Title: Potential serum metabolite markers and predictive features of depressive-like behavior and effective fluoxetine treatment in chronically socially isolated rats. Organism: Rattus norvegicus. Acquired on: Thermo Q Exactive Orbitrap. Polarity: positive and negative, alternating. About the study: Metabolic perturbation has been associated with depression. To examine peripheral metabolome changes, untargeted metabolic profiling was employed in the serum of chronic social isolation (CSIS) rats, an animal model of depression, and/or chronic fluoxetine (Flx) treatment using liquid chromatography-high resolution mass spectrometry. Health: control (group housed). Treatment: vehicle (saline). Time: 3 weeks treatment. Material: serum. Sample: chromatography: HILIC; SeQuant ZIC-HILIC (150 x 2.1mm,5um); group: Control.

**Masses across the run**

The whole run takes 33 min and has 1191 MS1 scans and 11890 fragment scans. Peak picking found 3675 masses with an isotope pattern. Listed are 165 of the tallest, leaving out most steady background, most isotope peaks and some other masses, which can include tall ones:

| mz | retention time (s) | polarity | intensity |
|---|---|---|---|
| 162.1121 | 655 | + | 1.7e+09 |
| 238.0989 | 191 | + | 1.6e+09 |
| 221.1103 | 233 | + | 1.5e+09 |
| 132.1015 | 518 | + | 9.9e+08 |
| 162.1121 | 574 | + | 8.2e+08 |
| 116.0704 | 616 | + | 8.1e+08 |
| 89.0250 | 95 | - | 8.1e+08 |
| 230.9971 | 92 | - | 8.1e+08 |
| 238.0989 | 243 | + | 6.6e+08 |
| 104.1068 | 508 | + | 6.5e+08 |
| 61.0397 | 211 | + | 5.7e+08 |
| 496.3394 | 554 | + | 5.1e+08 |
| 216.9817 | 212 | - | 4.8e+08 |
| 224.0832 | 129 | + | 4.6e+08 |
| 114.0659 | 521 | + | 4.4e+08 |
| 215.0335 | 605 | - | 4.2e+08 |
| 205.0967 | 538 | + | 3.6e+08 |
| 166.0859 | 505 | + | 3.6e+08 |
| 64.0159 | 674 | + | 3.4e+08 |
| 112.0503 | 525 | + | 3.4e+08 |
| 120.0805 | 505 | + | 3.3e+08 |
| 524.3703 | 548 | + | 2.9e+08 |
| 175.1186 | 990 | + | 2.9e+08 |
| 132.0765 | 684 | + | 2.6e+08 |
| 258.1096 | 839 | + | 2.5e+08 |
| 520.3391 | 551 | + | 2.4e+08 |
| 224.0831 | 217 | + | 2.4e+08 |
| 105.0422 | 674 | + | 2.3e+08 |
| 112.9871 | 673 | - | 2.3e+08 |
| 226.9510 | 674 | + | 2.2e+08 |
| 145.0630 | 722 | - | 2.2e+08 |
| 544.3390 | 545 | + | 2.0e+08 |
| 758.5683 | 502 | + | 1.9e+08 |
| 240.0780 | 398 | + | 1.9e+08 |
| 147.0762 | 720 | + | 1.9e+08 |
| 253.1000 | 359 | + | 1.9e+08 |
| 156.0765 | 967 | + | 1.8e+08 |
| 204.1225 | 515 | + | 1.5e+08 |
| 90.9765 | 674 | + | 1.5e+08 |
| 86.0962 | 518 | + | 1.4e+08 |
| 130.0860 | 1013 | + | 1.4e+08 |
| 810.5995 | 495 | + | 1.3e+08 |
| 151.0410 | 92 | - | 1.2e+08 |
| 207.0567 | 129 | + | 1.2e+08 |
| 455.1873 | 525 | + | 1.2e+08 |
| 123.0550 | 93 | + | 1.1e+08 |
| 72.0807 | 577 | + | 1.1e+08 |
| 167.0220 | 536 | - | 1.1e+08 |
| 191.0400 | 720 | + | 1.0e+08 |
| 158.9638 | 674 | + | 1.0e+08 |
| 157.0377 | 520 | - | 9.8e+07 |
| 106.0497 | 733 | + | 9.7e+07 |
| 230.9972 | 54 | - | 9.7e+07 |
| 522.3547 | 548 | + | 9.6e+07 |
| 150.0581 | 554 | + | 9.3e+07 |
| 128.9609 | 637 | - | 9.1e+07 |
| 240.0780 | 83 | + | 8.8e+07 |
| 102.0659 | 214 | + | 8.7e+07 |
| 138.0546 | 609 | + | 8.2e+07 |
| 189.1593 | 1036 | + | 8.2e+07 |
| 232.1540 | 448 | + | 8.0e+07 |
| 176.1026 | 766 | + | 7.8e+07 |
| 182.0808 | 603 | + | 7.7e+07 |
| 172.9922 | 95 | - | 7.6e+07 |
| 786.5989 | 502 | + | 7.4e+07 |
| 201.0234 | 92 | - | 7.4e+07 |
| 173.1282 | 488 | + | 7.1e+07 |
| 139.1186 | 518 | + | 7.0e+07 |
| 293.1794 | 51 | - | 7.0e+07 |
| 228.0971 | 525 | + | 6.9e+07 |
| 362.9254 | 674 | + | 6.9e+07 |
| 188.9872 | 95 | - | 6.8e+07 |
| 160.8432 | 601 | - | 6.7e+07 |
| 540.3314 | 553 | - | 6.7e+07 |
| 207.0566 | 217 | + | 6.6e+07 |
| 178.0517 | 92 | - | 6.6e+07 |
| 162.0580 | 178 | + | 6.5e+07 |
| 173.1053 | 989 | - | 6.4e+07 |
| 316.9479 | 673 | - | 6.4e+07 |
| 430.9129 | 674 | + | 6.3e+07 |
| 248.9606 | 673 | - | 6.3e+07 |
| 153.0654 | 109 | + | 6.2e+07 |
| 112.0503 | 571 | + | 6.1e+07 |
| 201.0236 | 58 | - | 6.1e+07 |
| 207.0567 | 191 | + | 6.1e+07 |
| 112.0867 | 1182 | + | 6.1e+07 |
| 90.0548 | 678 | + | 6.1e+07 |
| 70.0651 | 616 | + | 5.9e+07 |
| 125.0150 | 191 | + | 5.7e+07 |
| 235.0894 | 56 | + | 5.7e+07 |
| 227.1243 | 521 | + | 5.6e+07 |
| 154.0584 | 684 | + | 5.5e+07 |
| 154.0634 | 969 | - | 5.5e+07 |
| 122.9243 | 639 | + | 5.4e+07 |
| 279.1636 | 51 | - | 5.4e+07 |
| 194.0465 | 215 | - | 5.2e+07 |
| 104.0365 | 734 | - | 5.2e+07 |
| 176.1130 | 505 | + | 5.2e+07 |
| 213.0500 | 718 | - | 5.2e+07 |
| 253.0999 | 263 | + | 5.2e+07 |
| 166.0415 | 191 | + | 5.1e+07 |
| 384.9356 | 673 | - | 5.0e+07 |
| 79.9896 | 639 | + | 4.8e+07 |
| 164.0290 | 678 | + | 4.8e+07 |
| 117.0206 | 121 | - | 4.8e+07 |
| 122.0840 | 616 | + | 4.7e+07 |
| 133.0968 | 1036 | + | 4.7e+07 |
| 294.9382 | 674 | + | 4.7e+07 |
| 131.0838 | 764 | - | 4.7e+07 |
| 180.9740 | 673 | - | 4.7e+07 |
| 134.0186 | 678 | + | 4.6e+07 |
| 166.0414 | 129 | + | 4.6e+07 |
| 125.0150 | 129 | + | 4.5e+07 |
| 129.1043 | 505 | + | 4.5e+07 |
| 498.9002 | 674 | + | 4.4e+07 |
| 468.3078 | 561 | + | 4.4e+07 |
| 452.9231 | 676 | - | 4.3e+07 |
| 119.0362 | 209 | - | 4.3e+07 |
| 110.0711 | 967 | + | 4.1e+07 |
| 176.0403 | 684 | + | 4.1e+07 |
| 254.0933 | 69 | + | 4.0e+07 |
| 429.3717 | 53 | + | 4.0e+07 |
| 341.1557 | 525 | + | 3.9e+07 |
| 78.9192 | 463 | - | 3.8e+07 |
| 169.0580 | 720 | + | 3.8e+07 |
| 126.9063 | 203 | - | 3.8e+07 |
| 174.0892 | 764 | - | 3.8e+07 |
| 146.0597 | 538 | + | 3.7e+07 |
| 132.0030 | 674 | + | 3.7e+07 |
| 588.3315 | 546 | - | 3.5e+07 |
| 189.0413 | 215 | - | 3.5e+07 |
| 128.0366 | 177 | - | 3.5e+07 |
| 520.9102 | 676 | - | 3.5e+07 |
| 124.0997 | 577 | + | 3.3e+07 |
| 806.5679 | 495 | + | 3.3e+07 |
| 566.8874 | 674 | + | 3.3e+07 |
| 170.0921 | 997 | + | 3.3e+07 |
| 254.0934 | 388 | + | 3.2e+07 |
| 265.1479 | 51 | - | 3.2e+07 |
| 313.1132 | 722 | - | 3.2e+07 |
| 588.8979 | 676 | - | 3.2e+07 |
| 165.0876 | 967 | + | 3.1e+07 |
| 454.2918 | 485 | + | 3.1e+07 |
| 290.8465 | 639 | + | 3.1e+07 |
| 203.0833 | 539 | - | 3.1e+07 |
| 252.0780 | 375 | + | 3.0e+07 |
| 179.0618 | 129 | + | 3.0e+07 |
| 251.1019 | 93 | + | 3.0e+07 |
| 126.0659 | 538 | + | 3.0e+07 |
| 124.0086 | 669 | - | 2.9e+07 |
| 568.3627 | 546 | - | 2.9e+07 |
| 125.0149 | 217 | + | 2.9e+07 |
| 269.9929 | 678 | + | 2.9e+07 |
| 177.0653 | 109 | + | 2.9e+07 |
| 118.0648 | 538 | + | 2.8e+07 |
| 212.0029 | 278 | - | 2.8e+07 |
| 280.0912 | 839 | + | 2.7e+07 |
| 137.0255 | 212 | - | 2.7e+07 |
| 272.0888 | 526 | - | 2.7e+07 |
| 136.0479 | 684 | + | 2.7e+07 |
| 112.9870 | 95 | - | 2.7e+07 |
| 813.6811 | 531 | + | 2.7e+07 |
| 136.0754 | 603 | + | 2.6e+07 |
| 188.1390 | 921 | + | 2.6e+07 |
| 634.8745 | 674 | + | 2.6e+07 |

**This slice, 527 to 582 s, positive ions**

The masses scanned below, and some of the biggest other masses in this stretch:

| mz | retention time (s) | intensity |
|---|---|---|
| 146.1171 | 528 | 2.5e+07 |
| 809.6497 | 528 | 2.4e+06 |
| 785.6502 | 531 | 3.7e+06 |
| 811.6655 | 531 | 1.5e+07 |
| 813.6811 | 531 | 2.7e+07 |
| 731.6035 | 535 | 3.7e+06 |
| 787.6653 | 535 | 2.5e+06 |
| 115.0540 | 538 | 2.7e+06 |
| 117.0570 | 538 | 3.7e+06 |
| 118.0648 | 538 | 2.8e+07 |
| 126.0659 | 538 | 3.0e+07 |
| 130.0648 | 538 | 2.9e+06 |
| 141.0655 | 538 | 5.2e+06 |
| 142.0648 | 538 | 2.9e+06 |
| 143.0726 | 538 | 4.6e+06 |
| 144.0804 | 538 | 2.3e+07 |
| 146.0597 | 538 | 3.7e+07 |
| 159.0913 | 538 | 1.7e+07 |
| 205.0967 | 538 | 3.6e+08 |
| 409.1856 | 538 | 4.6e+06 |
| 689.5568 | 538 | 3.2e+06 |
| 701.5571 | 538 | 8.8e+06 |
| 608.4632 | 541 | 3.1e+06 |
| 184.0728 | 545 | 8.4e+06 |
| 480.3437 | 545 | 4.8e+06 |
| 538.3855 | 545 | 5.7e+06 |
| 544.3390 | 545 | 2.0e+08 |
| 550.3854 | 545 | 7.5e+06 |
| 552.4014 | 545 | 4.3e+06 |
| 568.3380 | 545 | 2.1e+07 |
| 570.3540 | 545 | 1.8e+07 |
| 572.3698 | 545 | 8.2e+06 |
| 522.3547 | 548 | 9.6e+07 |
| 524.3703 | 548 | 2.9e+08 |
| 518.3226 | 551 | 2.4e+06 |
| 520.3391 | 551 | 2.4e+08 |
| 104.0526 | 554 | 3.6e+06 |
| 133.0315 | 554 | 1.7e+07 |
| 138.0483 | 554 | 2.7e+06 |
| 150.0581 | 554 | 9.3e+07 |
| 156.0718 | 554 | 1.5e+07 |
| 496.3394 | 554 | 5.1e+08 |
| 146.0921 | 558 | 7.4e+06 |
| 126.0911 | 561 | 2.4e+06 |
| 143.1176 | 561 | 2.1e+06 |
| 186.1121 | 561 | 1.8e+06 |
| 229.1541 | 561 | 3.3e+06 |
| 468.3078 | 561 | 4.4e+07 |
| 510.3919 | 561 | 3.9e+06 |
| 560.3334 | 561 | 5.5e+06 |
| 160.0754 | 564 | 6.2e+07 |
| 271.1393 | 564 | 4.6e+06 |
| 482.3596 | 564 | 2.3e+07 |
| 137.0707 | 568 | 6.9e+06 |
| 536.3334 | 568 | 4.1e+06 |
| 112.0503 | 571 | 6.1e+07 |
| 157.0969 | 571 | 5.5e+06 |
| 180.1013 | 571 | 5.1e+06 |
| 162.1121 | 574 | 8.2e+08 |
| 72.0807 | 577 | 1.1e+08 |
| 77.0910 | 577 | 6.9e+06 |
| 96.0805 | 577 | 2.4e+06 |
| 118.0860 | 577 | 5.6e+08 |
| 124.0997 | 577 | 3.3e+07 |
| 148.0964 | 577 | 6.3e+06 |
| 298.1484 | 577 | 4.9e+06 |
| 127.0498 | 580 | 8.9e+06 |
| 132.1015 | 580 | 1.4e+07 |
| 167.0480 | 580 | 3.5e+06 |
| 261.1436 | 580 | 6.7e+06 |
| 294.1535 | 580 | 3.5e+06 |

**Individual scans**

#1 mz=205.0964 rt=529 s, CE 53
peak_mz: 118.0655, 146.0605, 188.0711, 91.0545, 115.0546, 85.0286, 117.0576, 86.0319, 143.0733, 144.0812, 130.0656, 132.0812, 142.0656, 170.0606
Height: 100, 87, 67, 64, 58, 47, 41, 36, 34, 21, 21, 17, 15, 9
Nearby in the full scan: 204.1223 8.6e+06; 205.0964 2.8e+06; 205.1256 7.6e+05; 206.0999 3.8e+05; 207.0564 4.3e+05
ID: Putatively Tryptophan (C11H12N2O2, [M+H]+): NC(Cc1c[nH]c2ccccc12)C(=O)O.
Fragment ions: 188.0711: C11H10NO2+ | 170.0606: C11H8NO+ | 146.0605: C9H8NO+ | 144.0812: C10H10N+ | 143.0733: C10H9N+• | 142.0656: C10H8N+ | 132.0812: C9H10N+ (*Cc1c[nH]c2ccccc12) | 130.0656: C9H8N+ indolylmethyl (quinolinium) | 118.0655: C8H8N+ (*c1c[nH]c2ccccc12) | 117.0576: C8H7N+• | 115.0546: C9H7+ | 91.0545: C7H7+

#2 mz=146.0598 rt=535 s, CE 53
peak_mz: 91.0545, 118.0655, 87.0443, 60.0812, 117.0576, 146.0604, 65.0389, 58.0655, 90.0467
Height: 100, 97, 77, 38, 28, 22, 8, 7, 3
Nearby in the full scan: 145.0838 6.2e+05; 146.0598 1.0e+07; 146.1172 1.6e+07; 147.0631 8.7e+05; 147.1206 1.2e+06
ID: The ion is C9H8NO+. (p = 0.98). Class: Indoles and derivatives. May be an in-source fragment.
Fragment ions: 146.0604: precursor | 118.0655: C8H8N+ | 117.0576: C8H7N+• | 91.0545: C7H7+ | 65.0389: C5H5+

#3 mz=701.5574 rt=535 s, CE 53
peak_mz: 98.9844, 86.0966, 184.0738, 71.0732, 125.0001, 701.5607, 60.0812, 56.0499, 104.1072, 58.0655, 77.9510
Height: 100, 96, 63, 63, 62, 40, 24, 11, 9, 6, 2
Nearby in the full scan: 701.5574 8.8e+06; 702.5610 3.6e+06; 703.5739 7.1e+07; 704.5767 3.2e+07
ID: SM 34:2;O2, C39H77N2O6P, [M+H]+; sphingomyelin by its class-specific fragments.
Fragment ions: 701.5607: precursor | 184.0738: C5H15NO4P+ | 125.0001: C2H6O4P+ | 104.1072: C5H14NO+ | 98.9844: H4O4P+ | 86.0966: C5H12N+ | 60.0812: C3H10N+ | 58.0655: C3H8N+ | 56.0499: C3H6N+

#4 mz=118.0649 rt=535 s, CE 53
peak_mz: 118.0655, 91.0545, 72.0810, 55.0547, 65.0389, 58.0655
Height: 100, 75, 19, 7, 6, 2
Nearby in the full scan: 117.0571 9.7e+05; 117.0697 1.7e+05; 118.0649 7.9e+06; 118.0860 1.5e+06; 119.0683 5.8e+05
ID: Appears at about the same time as scan 1, which has this ion among its fragments, so it may be a piece formed before the scan. Without that clue: The ion is C8H8N+. May be an in-source fragment. (p = 1.00).
Fragment ions: 118.0655: precursor | 91.0545: C7H7+ | 65.0389: C5H5+

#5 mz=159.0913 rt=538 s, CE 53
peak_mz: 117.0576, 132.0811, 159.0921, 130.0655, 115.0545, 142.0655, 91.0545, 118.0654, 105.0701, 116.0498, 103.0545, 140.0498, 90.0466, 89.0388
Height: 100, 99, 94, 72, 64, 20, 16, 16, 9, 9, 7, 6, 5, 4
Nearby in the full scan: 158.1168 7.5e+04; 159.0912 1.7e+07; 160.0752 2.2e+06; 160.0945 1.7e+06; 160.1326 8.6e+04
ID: Likely formula C10H10N2 ([M+H]+, ion C10H11N2+). (p = 0.94).
Fragment ions: 159.0921: precursor | 142.0655: C10H8N+ | 132.0811: C9H10N+ | 130.0655: C9H8N+ | 118.0654: C8H8N+ | 117.0576: C8H7N+• | 116.0498: C8H6N+ | 115.0545: C9H7+ | 105.0701: C8H9+ | 103.0545: C8H7+ | 91.0545: C7H7+ | 89.0388: C7H5+
Ranked candidates for C10H10N2 [M+H]+: 1,2,3,4-tetrahydropyrrolo[2,3-b]indole, c1ccc2c3c([nH]c2c1)NCC3, p=0.39 | 3-(aziridin-2-yl)-1H-indole, c1ccc2c(C3CN3)c[nH]c2c1, p=0.10 | 2-(1H-indol-3-yl)ethanimine, N=CCc1c[nH]c2ccccc12, p=0.06 | none of these, p=0.45

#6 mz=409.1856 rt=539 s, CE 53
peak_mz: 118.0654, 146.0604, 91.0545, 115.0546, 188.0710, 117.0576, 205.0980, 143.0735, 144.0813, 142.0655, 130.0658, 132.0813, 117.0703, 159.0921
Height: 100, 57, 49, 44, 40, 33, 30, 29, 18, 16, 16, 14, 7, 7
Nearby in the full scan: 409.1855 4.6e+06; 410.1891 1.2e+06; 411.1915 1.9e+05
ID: Appears at about the same time as scan 1, and the two masses fit one molecule, C11H12N2O2, as [M+H]+ there and [2M+H]+ here. So this ion is probably C22H25N4O4+.
Fragment ions: 205.0980: C11H13N2O2+ | 188.0710: C11H10NO2+ | 159.0921: C10H11N2+ | 146.0604: C9H8NO+ | 144.0813: C10H10N+ | 143.0735: C10H9N+• | 142.0655: C10H8N+ | 132.0813: C9H10N+ | 130.0658: C9H8N+ | 118.0654: C8H8N+ | 117.0703: C9H9+ | 117.0576: C8H7N+• | 115.0546: C9H7+ | 91.0545: C7H7+

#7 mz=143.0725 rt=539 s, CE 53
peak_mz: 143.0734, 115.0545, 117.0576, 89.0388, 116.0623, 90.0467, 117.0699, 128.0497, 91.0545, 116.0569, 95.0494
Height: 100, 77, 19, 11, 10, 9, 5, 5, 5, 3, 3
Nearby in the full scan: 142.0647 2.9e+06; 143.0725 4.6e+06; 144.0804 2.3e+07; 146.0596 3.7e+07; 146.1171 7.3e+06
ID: Appears at about the same time as scan 1, which has this ion among its fragments, so it may be a piece formed before the scan. From this scan alone: Precursor ion composition C5H8FN4+; no structure assigned.
Fragment ions: 143.0734: precursor | 116.0623: C4H7FN3+

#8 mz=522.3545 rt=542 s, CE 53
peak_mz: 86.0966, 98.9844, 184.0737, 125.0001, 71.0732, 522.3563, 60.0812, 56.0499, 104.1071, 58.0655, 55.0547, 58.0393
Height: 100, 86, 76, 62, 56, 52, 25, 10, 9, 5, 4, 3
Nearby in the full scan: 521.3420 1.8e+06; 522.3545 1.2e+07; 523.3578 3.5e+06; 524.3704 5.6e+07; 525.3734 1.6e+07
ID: lysophosphatidylcholine; LPC 18:1; C26H52NO7P; [M+H]+.
Fragment ions: 522.3563: precursor | 184.0737: C5H15NO4P+ | 125.0001: C2H6O4P+ | 104.1071: C5H14NO+ | 98.9844: H4O4P+ | 86.0966: C5H12N+ | 60.0812: C3H10N+ | 58.0655: C3H8N+ | 56.0499: C3H6N+

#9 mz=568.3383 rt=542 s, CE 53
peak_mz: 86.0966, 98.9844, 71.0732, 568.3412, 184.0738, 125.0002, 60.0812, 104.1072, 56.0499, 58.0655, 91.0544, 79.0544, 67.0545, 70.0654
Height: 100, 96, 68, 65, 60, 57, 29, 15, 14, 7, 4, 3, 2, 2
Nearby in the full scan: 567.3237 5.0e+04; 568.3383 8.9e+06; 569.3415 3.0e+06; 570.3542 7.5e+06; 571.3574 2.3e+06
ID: lysophosphatidylcholine; LPC 22:6; C30H50NO7P; [M+H]+.
Fragment ions: 568.3412: precursor | 184.0738: C5H15NO4P+ | 125.0002: C2H6O4P+ | 104.1072: C5H14NO+ | 98.9844: H4O4P+ | 86.0966: C5H12N+ | 60.0812: C3H10N+ | 58.0655: C3H8N+ | 56.0499: C3H6N+

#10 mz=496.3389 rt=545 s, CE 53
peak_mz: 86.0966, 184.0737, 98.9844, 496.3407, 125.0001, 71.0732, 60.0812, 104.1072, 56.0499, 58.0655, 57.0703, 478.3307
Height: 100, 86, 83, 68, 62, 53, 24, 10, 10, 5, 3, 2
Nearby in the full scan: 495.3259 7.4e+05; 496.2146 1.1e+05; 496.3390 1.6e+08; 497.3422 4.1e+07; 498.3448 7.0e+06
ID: Fragments are those of a lysophosphatidylcholine. Mass fits LPC 16:0, C24H50NO7P, as [M+H]+.
Fragment ions: 496.3407: precursor | 184.0737: C5H15NO4P+ | 125.0001: C2H6O4P+ | 104.1072: C5H14NO+ | 98.9844: H4O4P+ | 86.0966: C5H12N+ | 60.0812: C3H10N+ | 58.0655: C3H8N+ | 56.0499: C3H6N+

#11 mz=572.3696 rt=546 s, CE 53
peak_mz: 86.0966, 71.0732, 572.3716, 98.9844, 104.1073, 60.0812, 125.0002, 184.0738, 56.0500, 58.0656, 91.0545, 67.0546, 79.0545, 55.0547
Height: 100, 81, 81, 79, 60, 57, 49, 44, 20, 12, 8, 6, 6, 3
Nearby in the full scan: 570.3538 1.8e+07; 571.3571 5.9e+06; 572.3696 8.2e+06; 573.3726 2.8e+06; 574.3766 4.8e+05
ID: Lipid LPC 20:1 (C28H56NO7P, [M+Na]+); chains and positions are not fixed. This ion alone may not settle the call. (p = 0.92).
Fragment ions: 572.3716: precursor | 104.1073: C5H14NO+ | 91.0545: C7H7+ | 86.0966: C5H12N+ | 79.0545: C6H7+ | 67.0546: C5H7+ | 60.0812: C3H10N+ | 58.0656: C3H8N+ | 56.0500: C3H6N+

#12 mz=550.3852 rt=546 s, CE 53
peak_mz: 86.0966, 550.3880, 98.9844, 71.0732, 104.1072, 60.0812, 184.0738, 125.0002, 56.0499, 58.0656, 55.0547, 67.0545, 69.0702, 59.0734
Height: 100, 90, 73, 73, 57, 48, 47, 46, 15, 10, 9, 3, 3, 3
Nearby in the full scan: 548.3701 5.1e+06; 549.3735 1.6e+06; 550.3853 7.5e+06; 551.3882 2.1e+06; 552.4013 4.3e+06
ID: Level 3: LPC 20:1 | C28H56NO7P | [M+H]+.
Fragment ions: 550.3880: precursor | 184.0738: C5H15NO4P+ | 125.0002: C2H6O4P+ | 104.1072: C5H14NO+ | 98.9844: H4O4P+ | 86.0966: C5H12N+ | 60.0812: C3H10N+ | 58.0656: C3H8N+ | 56.0499: C3H6N+ | 55.0547: C4H7+

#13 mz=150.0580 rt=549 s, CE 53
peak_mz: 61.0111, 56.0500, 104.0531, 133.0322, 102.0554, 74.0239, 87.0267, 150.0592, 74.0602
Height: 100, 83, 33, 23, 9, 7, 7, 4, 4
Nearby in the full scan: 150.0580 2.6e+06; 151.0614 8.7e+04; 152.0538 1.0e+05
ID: Methionine, C5H11NO2S, [M+H]+, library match (level 2). SMILES CSCCC(N)C(=O)O. Belongs to Carboxylic acids and derivatives.
Fragment ions: 150.0592: precursor | 133.0322: C5H9O2S+ | 104.0531: C4H10NS+ | 102.0554: C4H8NO2+ | 87.0267: C4H7S+ | 74.0602: C3H8NO+ | 74.0239: C2H4NO2+ | 61.0111: C2H5S+ | 56.0500: C3H6N+

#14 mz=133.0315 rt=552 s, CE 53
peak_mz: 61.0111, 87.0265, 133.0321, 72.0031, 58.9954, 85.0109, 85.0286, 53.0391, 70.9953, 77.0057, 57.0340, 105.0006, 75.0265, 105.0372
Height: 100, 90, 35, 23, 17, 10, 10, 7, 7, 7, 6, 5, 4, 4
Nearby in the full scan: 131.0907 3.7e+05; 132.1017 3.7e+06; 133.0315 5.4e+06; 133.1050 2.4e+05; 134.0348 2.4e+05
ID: Appears at about the same time as scan 13, and the two masses fit one molecule, C5H11NO2S, as [M+H]+ there and [M+H-NH3]+ here. The ion is then C5H9O2S+.
Fragment ions: 133.0321: precursor | 105.0372: C4H9OS+ | 105.0006: C3H5O2S+ | 87.0265: C4H7S+ | 85.0286: C4H5O2+ | 85.0109: C4H5S+ | 77.0057: C2H5OS+ | 75.0265: C3H7S+ | 70.9953: C3H3S+ | 61.0111: C2H5S+ | 58.9954: C2H3S+ | 57.0340: C3H5O+ | 53.0391: C4H5+

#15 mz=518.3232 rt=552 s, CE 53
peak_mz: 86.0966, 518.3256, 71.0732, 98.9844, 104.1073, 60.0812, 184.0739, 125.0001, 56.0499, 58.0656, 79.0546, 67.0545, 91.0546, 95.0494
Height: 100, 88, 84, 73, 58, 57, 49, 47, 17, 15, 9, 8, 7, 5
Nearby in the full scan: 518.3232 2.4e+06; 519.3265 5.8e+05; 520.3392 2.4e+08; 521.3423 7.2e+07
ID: Elutes with scan 10, and the two masses fit one molecule, C24H50NO7P, as [M+H]+ there and [M+Na]+ here. Going by this scan only: The ion is C26H49NO7P+. (p = 0.99). Class: Glycerophospholipids.
Fragment ions: 518.3256: precursor | 184.0739: C5H15NO4P+ | 125.0001: C2H6O4P+ | 104.1073: C5H14NO+ | 98.9844: H4O4P+ | 95.0494: C6H7O+ | 91.0546: C7H7+ | 86.0966: C5H12N+ | 79.0546: C6H7+ | 67.0545: C5H7+ | 60.0812: C3H10N+ | 58.0656: C3H8N+ | 56.0499: C3H6N+

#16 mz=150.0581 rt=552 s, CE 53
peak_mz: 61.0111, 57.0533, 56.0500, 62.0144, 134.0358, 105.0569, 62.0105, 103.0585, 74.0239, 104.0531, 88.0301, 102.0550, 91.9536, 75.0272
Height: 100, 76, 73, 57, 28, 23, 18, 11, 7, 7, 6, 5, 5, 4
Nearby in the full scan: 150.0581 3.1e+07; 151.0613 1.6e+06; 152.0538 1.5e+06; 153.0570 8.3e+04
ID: Likely Methionine, CSCCC(N)C(=O)O (C5H11NO2S, [M+H]+). (p = 0.85). Class: Carboxylic acids and derivatives.
Fragment ions: 104.0531: C4H10NS+ | 102.0550: C4H8NO2+ | 75.0272: C3H7S+ | 74.0239: C2H4NO2+ | 61.0111: C2H5S+ | 56.0500: C3H6N+
Ranked candidates for C5H11NO2S [M+H]+: Methionine, CSCCC(N)C(=O)O, p=0.85 | none of these, p=0.15

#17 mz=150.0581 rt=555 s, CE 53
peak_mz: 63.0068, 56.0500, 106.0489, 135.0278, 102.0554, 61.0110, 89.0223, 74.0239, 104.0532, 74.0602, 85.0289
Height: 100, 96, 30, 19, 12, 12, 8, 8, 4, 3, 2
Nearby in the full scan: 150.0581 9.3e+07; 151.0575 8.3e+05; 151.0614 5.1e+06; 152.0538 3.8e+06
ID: The ion is C5H12NO2S+. Some main peaks are unassigned, so the spectrum may be mixed.

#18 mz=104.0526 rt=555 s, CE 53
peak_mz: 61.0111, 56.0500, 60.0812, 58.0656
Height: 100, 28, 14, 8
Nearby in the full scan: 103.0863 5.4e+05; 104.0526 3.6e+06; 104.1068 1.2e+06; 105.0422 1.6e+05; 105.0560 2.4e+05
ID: Comes out with scan 13, which has this ion among its fragments, so it may be a piece formed before the scan. From this scan alone: Likely formula C4H9NS ([M+H]+, ion C4H10NS+). (p = 0.94).
Fragment ions: 61.0111: C2H5S+ | 60.0812: C3H10N+ | 58.0656: C3H8N+ | 56.0500: C3H6N+
Ranked candidates for C4H9NS [M+H]+: CSCCC=N (in silico), p=0.17 | 1-(methylsulfanylmethyl)aziridine, CSCN1CC1, p=0.10 | N-(methylsulfanylmethyl)ethenamine, C=CNCSC, p=0.05 | none of these, p=0.68

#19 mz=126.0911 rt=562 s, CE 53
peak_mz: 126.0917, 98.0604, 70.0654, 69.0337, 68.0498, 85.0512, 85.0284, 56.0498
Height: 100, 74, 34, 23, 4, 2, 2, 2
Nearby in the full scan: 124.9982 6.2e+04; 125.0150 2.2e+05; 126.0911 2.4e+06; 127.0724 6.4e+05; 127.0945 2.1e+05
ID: The ion is C7H12NO+. (p = 1.00).
Fragment ions: 126.0917: precursor | 98.0604: C5H8NO+ | 70.0654: C4H8N+ | 69.0337: C4H5O+ | 68.0498: C4H6N+
Ranked candidates: 1-(3-hydroxypropyl)pyrrolidin-2-one, O=C1CCCN1CCCO as [M+H-H2O]+, p=0.18 | 1-prop-2-enylpyrrolidin-2-one, C=CCN1CCCC1=O as [M+H]+, p=0.03 | none of these, p=0.79

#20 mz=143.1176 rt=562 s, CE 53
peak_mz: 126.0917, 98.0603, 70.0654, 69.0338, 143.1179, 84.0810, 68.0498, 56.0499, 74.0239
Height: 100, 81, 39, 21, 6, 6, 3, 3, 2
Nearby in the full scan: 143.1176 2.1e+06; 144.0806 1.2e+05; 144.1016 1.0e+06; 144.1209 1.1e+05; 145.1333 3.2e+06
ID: Likely 1-(3-aminopropyl)pyrrolidin-2-one, NCCCN1CCCC1=O (C7H14N2O, [M+H]+). (p = 0.77). Class: Pyrrolidines.
Fragment ions: 143.1179: precursor | 126.0917: C7H12NO+ | 98.0603: C5H8NO+ | 84.0810: C5H10N+ | 70.0654: C4H8N+ pyrrolinium (proline/pyrrolidine immonium) | 69.0338: C4H5O+
Ranked candidates for C7H14N2O [M+H]+: 1-(3-aminopropyl)pyrrolidin-2-one, NCCCN1CCCC1=O, p=0.77 | none of these, p=0.23

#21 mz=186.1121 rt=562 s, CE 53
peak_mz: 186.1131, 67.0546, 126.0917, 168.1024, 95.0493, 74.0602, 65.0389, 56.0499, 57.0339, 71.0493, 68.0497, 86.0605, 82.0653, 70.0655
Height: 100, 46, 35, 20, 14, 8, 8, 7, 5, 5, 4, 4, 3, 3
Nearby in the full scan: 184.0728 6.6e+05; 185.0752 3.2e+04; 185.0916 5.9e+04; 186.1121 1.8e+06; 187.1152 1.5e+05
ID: The ion is C9H16NO3+. (p = 1.00).
Fragment ions: 186.1131: precursor | 168.1024: C9H14NO2+ | 126.0917: C7H12NO+ | 95.0493: C6H7O+ | 86.0605: C4H8NO+ | 82.0653: C5H8N+ | 74.0602: C3H8NO+ | 71.0493: C4H7O+ | 70.0655: C4H8N+ | 68.0497: C4H6N+ | 67.0546: C5H7+ | 65.0389: C5H5+ | 57.0339: C3H5O+ | 56.0499: C3H6N+

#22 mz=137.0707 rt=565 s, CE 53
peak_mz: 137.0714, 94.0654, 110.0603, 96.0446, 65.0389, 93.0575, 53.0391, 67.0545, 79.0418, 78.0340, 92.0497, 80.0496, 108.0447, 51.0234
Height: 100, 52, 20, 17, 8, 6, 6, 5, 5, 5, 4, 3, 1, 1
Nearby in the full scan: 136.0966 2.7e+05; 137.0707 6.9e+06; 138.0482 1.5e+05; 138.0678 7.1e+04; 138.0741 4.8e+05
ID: Putatively 1-Methylnicotinamide (C7H9N2O, [M]+): C[n+]1cccc(C(N)=O)c1.
Fragment ions: 137.0714: precursor | 110.0603: C6H8NO+ | 108.0447: C6H6NO+ | 96.0446: C5H6NO+ | 94.0654: C6H8N+ | 93.0575: C6H7N+• | 92.0497: C6H6N+ | 80.0496: C5H6N+ | 78.0340: C5H4N+ | 67.0545: C5H7+ | 65.0389: C5H5+ | 53.0391: C4H5+ | 51.0234: C4H3+

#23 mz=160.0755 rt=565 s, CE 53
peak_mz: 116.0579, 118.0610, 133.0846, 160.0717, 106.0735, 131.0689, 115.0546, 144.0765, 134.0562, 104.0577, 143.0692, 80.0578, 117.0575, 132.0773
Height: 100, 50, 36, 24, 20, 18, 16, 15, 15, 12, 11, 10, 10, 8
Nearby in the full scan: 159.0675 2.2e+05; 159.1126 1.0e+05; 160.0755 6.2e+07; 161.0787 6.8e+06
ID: Tentative composition C10H10NO+. This scan alone may not settle the call. Some main peaks are unassigned, so the spectrum may be mixed.

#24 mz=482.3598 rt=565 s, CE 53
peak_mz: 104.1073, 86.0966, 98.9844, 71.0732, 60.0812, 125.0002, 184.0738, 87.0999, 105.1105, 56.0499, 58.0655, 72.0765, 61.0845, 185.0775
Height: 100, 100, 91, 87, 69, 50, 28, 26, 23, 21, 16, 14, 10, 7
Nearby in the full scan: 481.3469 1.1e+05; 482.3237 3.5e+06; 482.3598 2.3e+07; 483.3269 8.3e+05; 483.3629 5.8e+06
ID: Likely formula C24H52NO6P ([M+H]+, ion C24H53NO6P+). (p = 0.82). Class: Glycerophospholipids.
Fragment ions: 184.0738: C5H15NO4P+ | 125.0002: C2H6O4P+ | 104.1073: C5H14NO+ | 98.9844: H4O4P+ | 86.0966: C5H12N+ | 60.0812: C3H10N+ | 58.0655: C3H8N+ | 56.0499: C3H6N+

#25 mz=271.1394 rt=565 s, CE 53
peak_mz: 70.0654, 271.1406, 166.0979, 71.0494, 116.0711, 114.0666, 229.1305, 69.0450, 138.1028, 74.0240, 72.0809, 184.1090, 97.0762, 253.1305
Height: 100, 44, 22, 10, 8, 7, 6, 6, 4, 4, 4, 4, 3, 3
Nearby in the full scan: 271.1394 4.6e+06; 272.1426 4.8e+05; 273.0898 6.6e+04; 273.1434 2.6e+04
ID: Likely formula C11H18N4O4 ([M+H]+, ion C11H19N4O4+). (p = 0.99).
Fragment ions: 271.1406: precursor | 229.1305: C9H17N4O3+ | 166.0979: C8H12N3O+ | 138.1028: C7H12N3+ | 116.0711: C5H10NO2+ | 114.0666: C4H8N3O+ | 71.0494: C4H7O+ | 70.0654: C4H8N+ | 69.0450: C3H5N2+
Ranked candidates for C11H18N4O4 [M+H]+: CC(=O)NC(CCCN=C1NC(=O)C(C)N1)C(=O)O (in silico), p=0.16 | none of these, p=0.84

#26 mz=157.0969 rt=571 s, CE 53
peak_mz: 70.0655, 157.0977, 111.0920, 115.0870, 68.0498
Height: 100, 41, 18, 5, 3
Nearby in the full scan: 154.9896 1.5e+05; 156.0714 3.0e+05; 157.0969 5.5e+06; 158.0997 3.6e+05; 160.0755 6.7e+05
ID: Likely formula C7H12N2O2 ([M+H]+, ion C7H13N2O2+). (p = 0.90).
Fragment ions: 157.0977: precursor | 115.0870: C5H11N2O+ | 111.0920: C6H11N2+ | 70.0655: C4H8N+
Ranked candidates for C7H12N2O2 [M+H]+: 4-Homoectoine, CC1=NCCCC(C(=O)O)N1, p=0.18 | none of these, p=0.82

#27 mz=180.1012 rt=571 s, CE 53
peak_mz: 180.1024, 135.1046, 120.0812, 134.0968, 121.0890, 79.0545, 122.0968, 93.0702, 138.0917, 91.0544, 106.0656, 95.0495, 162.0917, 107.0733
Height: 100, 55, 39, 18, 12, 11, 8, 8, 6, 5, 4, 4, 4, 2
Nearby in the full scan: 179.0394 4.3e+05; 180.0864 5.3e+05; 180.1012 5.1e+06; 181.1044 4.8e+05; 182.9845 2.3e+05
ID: The ion is C10H14NO2+. (p = 1.00).
Fragment ions: 180.1024: precursor | 162.0917: C10H12NO+ | 138.0917: C8H12NO+ | 135.1046: C9H13N+• | 134.0968: C9H12N+ | 122.0968: C8H12N+ | 121.0890: C8H11N+• | 120.0812: C8H10N+ | 106.0656: C7H8N+ | 95.0495: C6H7O+ | 93.0702: C7H9+ | 91.0544: C7H7+ | 79.0545: C6H7+

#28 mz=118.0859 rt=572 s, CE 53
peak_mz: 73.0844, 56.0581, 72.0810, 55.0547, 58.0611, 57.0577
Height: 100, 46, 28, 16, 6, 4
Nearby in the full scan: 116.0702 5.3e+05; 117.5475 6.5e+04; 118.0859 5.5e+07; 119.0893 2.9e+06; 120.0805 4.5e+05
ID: The ion is C5H12NO2+. Some main peaks are unassigned, so the spectrum may be mixed.

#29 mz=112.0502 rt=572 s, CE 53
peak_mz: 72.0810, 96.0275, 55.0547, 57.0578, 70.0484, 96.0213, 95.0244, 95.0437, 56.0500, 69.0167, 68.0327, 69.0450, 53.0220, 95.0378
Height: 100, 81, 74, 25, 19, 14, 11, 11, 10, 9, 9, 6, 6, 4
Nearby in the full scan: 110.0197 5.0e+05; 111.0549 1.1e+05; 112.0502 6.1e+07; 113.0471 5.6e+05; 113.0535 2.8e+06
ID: Likely formula C4H5N3O ([M+H]+, ion C4H6N3O+). Some main peaks are unassigned, so the spectrum may be mixed.

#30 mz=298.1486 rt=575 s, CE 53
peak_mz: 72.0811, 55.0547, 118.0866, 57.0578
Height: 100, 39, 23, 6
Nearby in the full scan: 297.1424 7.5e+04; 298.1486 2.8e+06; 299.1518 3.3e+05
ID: Precursor ion composition C11H24NO8+; no structure assigned.
Fragment ions: 118.0866: C5H12NO2+ | 72.0811: C4H10N+ | 55.0547: C4H7+

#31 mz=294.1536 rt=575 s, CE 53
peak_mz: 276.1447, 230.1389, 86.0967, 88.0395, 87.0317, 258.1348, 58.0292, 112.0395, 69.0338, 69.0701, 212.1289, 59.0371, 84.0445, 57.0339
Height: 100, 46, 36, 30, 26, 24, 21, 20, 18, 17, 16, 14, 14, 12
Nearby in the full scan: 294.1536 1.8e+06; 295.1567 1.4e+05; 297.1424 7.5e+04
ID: Likely formula C12H23NO7 ([M+H]+, ion C12H24NO7+). (p = 0.95).
Fragment ions: 276.1447: C12H22NO6+ | 258.1348: C12H20NO5+ | 230.1389: C11H20NO4+ | 212.1289: C11H18NO3+ | 112.0395: C5H6NO2+ | 88.0395: C3H6NO2+ | 86.0967: C5H12N+ | 84.0445: C4H6NO+ | 69.0701: C5H9+ | 69.0338: C4H5O+ | 58.0292: C2H4NO+ | 57.0339: C3H5O+
Ranked candidates for C12H23NO7 [M+H]+: CC(C)CC(NC(C=O)C(O)C(O)C(O)CO)C(=O)O, p=0.15 | CCC(C)C(NC(C=O)C(O)C(O)C(O)CO)C(=O)O (in silico), p=0.05 | none of these, p=0.80

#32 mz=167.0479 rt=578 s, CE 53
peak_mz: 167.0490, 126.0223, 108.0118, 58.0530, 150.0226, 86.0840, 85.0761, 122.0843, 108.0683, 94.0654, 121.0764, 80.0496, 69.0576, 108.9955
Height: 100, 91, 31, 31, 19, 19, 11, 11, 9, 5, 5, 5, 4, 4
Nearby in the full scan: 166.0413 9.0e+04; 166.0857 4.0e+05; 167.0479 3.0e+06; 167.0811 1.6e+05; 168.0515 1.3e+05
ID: The ion is C4H11N2O3S+. (p = 0.94). Class: Organic sulfonic acids and derivatives.
Fragment ions: 167.0490: precursor | 150.0226: C4H8NO3S+ | 126.0223: C2H8NO3S+ | 108.9955: C2H5O3S+ | 108.0118: C2H6NO2S+ | 85.0761: C4H9N2+

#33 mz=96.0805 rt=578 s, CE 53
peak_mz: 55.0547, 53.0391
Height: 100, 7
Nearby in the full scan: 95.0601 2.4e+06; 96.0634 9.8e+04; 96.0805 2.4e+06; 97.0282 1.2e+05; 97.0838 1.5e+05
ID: The ion is C6H10N+. (p = 0.99).
Fragment ions: 55.0547: C4H7+ | 53.0391: C4H5+

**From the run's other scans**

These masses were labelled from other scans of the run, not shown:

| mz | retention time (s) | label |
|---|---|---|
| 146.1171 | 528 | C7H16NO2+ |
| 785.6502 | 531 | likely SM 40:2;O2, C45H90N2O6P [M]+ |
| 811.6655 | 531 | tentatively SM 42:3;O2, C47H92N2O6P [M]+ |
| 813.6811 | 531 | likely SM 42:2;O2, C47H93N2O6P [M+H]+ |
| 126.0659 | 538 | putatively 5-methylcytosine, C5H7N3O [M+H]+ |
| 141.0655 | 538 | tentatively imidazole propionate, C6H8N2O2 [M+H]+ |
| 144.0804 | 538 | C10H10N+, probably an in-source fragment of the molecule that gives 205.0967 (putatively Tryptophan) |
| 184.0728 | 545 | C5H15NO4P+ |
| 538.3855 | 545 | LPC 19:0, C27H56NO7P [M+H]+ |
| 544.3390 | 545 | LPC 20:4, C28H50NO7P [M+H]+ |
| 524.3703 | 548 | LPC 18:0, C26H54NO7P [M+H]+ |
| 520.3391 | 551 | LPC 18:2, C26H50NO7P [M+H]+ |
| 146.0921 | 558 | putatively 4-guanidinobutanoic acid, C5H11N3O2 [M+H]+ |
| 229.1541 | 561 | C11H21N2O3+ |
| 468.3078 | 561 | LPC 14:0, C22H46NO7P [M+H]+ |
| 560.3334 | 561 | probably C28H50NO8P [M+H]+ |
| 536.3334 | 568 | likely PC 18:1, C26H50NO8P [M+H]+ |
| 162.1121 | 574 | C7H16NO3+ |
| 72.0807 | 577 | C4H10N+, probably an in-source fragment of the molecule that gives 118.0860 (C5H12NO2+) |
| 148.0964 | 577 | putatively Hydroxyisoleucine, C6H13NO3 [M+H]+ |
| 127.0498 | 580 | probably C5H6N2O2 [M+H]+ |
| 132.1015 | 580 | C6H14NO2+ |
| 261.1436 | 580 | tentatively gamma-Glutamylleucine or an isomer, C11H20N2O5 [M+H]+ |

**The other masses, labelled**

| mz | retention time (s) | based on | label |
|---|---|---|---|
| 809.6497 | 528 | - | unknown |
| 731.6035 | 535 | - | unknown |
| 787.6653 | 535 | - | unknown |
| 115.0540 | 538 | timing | probably an in-source fragment of the molecule that gives 205.0967 (putatively Tryptophan) |
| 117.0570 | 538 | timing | probably an in-source fragment of the molecule that gives 205.0967 (putatively Tryptophan) |
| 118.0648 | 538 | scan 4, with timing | C8H8N+, probably an in-source fragment of the molecule that gives 205.0967 (putatively Tryptophan) |
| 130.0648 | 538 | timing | probably an in-source fragment of the molecule that gives 159.0913 (C10H10N2) |
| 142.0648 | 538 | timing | probably [M+H-NH3]+ of the molecule that gives 159.0913 (C10H10N2) |
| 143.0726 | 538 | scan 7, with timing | C5H8FN4+, probably an in-source fragment of the molecule that gives 205.0967 (putatively Tryptophan) |
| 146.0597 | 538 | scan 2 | C9H8NO+ |
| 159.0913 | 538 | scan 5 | probably C10H10N2 [M+H]+ |
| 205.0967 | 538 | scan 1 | putatively Tryptophan, C11H12N2O2 [M+H]+ |
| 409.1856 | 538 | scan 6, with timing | probably [2M+H]+ of the molecule that gives 205.0967 (putatively Tryptophan) |
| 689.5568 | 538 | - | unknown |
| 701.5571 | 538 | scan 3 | SM 34:2;O2, C39H77N2O6P [M+H]+ |
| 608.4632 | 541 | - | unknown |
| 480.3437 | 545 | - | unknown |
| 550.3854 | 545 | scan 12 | LPC 20:1, C28H56NO7P [M+H]+ |
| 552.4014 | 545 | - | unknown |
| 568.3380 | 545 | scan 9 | LPC 22:6, C30H50NO7P [M+H]+ |
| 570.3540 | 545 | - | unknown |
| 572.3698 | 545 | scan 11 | likely LPC 20:1, C28H56NO7P [M+Na]+ |
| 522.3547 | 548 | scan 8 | LPC 18:1, C26H52NO7P [M+H]+ |
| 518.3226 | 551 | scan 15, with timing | C26H49NO7P+, though it may just be [M+Na]+ of the molecule that gives 496.3394 (LPC 16:0) |
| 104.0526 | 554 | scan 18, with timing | C4H10NS+, probably an in-source fragment of the molecule that gives 150.0581 (putatively Methionine) |
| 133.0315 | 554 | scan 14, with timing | probably [M+H-NH3]+ of the molecule that gives 150.0581 (putatively Methionine) |
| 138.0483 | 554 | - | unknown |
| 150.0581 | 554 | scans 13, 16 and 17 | putatively Methionine, C5H11NO2S [M+H]+ |
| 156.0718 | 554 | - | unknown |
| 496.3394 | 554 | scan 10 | LPC 16:0, C24H50NO7P [M+H]+ |
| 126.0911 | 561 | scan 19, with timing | probably [M+H-NH3]+ of the molecule that gives 143.1176 (likely 1-(3-aminopropyl)pyrrolidin-2-one) |
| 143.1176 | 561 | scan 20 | likely 1-(3-aminopropyl)pyrrolidin-2-one, C7H14N2O [M+H]+ |
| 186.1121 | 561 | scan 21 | C9H16NO3+ |
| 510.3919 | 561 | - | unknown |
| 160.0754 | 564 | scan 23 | tentatively C10H10NO+ (the spectrum may be mixed) |
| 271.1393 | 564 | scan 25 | probably C11H18N4O4 [M+H]+ |
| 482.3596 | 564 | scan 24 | probably C24H52NO6P [M+H]+ |
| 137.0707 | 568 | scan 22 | putatively 1-Methylnicotinamide, C7H9N2O [M]+ |
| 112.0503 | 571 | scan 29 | probably C4H5N3O [M+H]+ (the spectrum may be mixed) |
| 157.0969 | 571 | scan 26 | probably C7H12N2O2 [M+H]+ |
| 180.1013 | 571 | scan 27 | C10H14NO2+ |
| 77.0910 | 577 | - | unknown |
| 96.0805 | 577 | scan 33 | C6H10N+ |
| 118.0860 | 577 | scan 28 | probably C5H12NO2+ (the spectrum may be mixed) |
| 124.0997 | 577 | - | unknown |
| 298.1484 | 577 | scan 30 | C11H24NO8+ |
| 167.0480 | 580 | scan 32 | C4H11N2O3S+ |
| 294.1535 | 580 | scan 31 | probably C12H23NO7 [M+H]+ |

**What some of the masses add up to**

- At 538 s, 7 masses probably come from one molecule, putatively Tryptophan (C11H12N2O2): 205.0967 [M+H]+, 409.1856 [2M+H]+, 115.0540 fragment, 117.0570 fragment, 118.0648 fragment, 143.0726 fragment and 144.0804 fragment.
- At 538 s, 3 masses probably come from one molecule, C10H10N2: 159.0913 [M+H]+, 142.0648 [M+H-NH3]+ and 130.0648 fragment.
- At 554 s, 3 masses probably come from one molecule, putatively Methionine (C5H11NO2S): 150.0581 [M+H]+, 133.0315 [M+H-NH3]+ and 104.0526 fragment.
- At 561 s, 2 masses probably come from one molecule, likely 1-(3-aminopropyl)pyrrolidin-2-one (C7H14N2O): 143.1176 [M+H]+ and 126.0911 [M+H-NH3]+.